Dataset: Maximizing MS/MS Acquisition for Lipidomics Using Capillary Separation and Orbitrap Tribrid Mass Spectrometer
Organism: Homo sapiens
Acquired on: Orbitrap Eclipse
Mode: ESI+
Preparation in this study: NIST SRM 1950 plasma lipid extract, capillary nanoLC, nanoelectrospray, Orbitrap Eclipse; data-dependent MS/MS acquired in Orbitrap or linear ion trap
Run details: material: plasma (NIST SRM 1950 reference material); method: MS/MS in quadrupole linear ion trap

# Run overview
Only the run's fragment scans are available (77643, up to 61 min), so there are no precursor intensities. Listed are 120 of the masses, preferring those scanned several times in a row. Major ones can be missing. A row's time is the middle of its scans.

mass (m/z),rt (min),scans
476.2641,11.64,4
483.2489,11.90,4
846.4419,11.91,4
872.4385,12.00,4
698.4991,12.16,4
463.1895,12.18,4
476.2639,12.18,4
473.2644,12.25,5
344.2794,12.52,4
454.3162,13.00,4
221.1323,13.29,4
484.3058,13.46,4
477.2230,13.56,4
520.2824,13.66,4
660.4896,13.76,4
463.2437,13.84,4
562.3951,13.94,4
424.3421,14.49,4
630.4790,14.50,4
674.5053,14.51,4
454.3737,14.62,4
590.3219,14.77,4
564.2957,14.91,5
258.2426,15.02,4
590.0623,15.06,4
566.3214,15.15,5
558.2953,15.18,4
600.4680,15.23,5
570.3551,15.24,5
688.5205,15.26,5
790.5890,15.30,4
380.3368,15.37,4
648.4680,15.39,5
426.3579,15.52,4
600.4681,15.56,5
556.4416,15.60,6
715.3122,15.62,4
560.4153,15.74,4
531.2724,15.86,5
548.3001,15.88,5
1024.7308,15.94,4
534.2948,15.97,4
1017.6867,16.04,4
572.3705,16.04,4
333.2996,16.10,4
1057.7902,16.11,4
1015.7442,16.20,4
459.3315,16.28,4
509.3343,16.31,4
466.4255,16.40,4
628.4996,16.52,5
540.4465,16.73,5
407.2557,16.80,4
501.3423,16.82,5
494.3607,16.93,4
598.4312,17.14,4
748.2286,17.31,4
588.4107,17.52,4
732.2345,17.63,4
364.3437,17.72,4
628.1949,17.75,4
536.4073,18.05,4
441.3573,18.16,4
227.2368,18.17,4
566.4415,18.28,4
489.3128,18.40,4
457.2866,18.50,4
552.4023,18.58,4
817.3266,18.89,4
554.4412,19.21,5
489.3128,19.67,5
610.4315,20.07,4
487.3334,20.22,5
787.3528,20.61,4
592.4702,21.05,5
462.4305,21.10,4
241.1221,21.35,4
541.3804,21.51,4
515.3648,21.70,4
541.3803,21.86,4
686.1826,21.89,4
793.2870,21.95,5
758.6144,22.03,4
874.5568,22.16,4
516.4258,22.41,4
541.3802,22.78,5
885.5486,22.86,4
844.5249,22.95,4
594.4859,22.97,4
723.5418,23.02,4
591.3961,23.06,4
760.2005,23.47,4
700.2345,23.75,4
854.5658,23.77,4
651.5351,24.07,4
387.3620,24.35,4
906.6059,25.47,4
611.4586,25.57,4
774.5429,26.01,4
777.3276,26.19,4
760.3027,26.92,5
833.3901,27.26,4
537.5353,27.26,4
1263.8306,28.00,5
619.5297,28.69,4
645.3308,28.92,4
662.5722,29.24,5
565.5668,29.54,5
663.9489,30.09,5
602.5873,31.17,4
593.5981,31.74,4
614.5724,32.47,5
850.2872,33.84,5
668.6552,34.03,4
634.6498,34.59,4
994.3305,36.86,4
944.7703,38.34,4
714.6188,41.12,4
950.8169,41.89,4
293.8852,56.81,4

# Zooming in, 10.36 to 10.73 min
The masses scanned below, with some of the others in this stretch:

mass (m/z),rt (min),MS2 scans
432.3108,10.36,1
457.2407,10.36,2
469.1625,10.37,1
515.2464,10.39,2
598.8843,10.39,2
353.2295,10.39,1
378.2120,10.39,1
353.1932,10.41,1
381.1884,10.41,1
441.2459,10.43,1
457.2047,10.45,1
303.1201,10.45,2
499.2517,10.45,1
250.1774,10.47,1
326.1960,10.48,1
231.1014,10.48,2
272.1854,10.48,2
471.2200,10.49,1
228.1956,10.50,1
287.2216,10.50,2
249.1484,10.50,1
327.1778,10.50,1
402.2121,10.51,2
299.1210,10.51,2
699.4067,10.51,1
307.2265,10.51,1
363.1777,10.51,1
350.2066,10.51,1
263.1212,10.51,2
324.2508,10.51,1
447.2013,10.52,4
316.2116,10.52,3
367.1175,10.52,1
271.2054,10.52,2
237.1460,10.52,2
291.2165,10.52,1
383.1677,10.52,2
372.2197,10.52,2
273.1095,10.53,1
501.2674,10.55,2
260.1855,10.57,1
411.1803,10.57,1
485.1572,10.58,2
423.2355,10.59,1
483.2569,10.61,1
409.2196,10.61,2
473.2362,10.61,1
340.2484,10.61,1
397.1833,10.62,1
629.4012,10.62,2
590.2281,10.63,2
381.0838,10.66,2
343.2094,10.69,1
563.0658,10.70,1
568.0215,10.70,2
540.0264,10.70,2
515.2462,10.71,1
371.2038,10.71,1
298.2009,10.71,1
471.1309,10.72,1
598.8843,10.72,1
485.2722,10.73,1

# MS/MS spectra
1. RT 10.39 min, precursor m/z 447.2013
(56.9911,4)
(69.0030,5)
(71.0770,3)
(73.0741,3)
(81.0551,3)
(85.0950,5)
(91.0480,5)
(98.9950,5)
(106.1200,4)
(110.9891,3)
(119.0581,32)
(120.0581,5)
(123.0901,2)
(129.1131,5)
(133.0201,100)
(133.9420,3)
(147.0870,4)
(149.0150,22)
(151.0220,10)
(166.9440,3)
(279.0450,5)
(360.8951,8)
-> Tentative composition C24H31O8+. This scan alone may not settle the call. Much of the strong signal is not assigned to this ion.

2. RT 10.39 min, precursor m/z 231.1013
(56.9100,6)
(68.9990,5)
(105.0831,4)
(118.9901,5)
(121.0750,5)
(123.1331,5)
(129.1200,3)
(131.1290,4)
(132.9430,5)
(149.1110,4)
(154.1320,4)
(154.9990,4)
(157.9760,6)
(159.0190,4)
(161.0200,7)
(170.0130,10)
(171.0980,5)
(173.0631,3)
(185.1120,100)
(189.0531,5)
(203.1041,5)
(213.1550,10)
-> Tentative composition C14H15O3+. This scan alone may not settle the call. Much of the strong signal is not assigned to this ion.

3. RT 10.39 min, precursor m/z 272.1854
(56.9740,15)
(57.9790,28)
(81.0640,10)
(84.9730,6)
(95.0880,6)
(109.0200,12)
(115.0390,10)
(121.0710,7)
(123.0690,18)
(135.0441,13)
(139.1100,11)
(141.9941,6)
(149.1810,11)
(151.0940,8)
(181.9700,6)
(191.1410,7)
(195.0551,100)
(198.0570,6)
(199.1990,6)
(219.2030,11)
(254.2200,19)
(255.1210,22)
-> Tentative composition C14H26NO4+. This scan alone may not settle the call. Much of the strong signal is not assigned to this ion.

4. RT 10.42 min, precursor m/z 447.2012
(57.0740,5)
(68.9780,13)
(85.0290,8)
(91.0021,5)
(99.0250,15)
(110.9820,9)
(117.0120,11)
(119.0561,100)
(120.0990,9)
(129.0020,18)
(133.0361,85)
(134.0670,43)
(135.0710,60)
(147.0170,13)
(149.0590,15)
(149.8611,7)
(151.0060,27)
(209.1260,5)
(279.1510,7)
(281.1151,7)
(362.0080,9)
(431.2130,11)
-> Tentative composition C24H31O8+. This scan alone may not settle the call. Much of the strong signal is not assigned to this ion.

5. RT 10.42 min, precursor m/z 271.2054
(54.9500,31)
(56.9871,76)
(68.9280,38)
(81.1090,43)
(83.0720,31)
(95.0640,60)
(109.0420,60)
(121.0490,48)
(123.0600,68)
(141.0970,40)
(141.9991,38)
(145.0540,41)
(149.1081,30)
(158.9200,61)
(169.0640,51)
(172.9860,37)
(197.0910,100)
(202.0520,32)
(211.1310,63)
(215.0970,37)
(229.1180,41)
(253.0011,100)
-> No formula scored well. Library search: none.

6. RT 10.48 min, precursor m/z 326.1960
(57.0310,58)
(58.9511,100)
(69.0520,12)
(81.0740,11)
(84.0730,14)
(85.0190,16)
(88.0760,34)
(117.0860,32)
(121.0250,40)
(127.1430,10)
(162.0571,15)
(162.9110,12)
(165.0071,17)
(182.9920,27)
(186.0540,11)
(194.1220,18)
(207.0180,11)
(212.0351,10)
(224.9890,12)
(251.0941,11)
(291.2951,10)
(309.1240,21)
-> No formula scored well. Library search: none.

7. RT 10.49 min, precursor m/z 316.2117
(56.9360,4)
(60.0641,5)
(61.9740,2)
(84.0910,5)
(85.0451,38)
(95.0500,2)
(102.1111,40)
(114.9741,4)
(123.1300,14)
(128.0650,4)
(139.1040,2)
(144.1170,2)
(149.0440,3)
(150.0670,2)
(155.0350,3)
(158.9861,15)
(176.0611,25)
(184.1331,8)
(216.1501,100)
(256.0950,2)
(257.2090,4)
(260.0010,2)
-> Tentative composition C16H30NO5+.

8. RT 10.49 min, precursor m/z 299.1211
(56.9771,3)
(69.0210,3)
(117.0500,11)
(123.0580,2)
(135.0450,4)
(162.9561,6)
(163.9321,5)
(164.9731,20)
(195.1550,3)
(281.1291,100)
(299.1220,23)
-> Composition C17H19N2OS+; not identified further. This scan alone may not settle the call. Much of the strong signal is not assigned to this ion.

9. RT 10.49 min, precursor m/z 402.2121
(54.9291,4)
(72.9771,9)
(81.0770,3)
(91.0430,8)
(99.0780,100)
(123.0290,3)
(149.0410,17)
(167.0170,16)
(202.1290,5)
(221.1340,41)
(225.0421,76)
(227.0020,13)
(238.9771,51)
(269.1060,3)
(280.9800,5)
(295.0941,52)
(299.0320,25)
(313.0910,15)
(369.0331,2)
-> Likely siloxane background ion. This scan alone may not settle the call.

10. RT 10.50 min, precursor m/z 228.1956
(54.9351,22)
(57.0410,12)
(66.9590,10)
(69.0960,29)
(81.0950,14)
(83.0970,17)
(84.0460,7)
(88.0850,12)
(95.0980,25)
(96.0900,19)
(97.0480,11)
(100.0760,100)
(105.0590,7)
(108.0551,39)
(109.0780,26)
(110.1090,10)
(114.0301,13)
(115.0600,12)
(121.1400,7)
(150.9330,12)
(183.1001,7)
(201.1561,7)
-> Tentative composition C13H26NO2+. Much of the strong signal is not assigned to this ion.

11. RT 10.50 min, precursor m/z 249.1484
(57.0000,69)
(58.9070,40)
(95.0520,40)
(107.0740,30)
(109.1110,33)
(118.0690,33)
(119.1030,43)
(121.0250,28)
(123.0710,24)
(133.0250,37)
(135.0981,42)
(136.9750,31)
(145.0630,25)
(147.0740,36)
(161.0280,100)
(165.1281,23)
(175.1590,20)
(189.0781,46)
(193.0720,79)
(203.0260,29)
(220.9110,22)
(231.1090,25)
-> Tentative composition C15H21O3+. Much of the strong signal is not assigned to this ion.

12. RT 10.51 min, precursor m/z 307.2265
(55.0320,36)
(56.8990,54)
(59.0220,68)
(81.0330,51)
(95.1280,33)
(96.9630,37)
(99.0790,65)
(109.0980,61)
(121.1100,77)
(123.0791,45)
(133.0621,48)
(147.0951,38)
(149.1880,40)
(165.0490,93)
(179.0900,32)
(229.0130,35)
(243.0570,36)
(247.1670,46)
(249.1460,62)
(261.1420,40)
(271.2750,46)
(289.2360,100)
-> Tentative composition C19H31O3+. The call may need more than this one scan.

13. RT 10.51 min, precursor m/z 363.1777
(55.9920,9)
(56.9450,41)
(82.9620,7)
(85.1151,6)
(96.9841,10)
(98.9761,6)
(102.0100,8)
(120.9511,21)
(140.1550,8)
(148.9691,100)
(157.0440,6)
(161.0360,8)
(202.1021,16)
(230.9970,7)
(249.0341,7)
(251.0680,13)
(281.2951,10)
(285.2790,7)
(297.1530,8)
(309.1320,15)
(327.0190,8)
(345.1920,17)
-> Tentative composition C18H28NaO6+.

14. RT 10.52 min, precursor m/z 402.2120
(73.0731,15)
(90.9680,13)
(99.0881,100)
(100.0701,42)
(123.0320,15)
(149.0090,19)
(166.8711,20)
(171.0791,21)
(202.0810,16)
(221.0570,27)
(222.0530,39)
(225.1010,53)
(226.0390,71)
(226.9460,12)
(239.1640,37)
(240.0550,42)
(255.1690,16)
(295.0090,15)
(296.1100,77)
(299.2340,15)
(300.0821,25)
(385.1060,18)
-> Likely siloxane background ion. This scan alone may not settle the call.

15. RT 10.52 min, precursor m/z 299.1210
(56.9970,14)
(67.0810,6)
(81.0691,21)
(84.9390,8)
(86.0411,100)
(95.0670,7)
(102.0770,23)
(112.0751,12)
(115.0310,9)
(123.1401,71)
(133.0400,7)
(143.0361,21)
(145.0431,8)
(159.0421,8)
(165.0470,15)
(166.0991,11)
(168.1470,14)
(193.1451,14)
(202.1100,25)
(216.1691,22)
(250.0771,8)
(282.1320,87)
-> Composition C17H19N2OS+; not identified further. This scan alone may not settle the call. Much of the strong signal is not assigned to this ion.

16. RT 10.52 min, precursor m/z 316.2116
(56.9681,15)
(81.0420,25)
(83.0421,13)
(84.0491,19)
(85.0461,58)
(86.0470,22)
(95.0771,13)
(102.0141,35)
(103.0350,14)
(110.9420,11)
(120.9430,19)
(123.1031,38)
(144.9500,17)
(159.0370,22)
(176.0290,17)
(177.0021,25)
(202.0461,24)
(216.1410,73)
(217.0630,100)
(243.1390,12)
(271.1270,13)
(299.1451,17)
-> Composition C16H30NO5+; not identified further. This scan alone may not settle the call. Much of the strong signal is not assigned to this ion.

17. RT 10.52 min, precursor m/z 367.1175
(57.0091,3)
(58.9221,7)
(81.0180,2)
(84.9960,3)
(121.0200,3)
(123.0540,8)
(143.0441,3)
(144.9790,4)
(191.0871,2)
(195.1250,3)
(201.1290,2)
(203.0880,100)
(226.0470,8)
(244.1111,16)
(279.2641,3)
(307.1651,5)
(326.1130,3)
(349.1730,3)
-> Tentative composition C21H19O6+. This scan alone may not settle the call. Much of the strong signal is not assigned to this ion.

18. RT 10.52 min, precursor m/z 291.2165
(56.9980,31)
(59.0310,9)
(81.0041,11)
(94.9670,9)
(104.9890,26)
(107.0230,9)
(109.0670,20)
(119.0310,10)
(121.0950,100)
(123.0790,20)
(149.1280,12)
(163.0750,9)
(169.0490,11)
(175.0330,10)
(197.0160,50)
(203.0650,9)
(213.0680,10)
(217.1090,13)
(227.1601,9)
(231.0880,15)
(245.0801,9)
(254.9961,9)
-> No formula scored well. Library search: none.

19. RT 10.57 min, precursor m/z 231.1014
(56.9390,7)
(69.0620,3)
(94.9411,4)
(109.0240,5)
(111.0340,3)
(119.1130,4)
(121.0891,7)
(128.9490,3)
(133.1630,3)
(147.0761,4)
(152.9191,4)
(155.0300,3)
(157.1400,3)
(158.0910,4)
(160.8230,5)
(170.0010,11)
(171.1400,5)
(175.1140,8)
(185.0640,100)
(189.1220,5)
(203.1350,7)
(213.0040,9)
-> Composition C14H15O3+; not identified further. This scan alone may not settle the call. Much of the strong signal is not assigned to this ion.

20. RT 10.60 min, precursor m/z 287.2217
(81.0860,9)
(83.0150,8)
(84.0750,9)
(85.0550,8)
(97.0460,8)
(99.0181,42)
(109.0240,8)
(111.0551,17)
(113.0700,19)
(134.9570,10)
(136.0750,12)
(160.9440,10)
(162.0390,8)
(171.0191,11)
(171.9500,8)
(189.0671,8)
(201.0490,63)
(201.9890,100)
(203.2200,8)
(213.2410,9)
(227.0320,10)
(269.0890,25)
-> Tentative composition C16H31O4+. Much of the strong signal is not assigned to this ion.

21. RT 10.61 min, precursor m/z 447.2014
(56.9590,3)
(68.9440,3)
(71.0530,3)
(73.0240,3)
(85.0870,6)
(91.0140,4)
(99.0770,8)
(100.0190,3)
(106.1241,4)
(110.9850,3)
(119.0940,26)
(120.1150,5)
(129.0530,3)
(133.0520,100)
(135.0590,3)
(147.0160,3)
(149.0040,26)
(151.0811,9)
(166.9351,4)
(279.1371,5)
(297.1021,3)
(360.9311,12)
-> Tentative composition C24H31O8+. This scan alone may not settle the call. Much of the strong signal is not assigned to this ion.

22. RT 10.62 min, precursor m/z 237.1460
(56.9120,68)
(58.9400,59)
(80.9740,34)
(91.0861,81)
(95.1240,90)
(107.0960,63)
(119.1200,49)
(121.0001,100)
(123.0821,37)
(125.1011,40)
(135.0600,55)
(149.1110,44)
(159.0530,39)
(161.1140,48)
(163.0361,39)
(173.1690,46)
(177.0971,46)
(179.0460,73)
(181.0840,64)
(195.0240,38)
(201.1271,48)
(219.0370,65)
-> Losses from the precursor: C4H8 to 181.0840. No formula scored well. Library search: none.

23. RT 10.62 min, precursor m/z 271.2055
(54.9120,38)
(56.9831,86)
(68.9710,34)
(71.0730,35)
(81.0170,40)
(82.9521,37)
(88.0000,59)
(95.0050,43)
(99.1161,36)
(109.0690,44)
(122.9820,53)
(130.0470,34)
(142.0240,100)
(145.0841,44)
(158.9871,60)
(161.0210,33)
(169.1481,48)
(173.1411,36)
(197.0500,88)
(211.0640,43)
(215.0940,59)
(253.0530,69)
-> No formula scored well. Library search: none.

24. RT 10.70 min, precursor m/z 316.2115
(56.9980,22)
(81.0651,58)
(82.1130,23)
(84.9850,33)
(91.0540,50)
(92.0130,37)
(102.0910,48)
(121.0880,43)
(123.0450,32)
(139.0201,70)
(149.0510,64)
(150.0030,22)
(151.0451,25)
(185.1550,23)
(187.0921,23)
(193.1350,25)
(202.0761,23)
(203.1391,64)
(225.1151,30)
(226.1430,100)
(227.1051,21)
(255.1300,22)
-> Tentative composition C16H30NO5+. Much of the strong signal is not assigned to this ion.

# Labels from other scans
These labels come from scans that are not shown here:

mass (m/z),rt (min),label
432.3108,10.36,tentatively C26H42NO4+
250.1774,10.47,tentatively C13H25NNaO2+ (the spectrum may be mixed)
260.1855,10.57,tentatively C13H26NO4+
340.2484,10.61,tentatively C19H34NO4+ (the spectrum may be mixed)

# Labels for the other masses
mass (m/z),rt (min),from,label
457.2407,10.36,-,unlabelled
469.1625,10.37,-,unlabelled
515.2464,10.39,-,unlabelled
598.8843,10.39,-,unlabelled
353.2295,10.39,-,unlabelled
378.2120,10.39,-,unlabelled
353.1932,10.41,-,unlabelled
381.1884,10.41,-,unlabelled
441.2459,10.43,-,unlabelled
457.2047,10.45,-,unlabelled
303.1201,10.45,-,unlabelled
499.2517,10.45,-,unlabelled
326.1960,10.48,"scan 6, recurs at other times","unlabelled (perhaps background, or a peak's tail)"
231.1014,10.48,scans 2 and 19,tentatively C14H15O3+ (the spectrum may be mixed)
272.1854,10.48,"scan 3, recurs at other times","tentatively C14H26NO4+ (the spectrum may be mixed) (perhaps background, or a peak's tail)"
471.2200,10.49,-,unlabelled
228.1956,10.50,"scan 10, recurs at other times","tentatively C13H26NO2+ (the spectrum may be mixed) (perhaps background, or a peak's tail)"
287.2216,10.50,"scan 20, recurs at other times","tentatively C16H31O4+ (the spectrum may be mixed) (perhaps background, or a peak's tail)"
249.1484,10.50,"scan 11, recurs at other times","tentatively C15H21O3+ (the spectrum may be mixed) (perhaps background, or a peak's tail)"
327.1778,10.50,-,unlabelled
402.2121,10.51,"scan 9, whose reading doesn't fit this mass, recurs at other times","unlabelled (perhaps background, or a peak's tail)"
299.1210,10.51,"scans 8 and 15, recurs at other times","probably C17H19N2OS+ (the spectrum may be mixed) (perhaps background, or a peak's tail)"
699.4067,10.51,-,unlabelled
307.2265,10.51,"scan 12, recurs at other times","tentatively C19H31O3+ (perhaps background, or a peak's tail)"
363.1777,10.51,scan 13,tentatively C18H28NaO6+
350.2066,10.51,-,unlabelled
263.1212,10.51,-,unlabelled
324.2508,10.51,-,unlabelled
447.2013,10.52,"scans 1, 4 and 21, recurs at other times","tentatively C24H31O8+ (the spectrum may be mixed) (perhaps background, or a peak's tail)"
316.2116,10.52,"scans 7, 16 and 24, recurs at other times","tentatively C16H30NO5+ (perhaps background, or a peak's tail)"
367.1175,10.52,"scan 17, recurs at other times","tentatively C21H19O6+ (the spectrum may be mixed) (perhaps background, or a peak's tail)"
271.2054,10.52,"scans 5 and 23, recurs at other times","unlabelled (perhaps background, or a peak's tail)"
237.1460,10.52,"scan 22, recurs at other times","unlabelled (perhaps background, or a peak's tail)"
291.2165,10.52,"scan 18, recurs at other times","unlabelled (perhaps background, or a peak's tail)"
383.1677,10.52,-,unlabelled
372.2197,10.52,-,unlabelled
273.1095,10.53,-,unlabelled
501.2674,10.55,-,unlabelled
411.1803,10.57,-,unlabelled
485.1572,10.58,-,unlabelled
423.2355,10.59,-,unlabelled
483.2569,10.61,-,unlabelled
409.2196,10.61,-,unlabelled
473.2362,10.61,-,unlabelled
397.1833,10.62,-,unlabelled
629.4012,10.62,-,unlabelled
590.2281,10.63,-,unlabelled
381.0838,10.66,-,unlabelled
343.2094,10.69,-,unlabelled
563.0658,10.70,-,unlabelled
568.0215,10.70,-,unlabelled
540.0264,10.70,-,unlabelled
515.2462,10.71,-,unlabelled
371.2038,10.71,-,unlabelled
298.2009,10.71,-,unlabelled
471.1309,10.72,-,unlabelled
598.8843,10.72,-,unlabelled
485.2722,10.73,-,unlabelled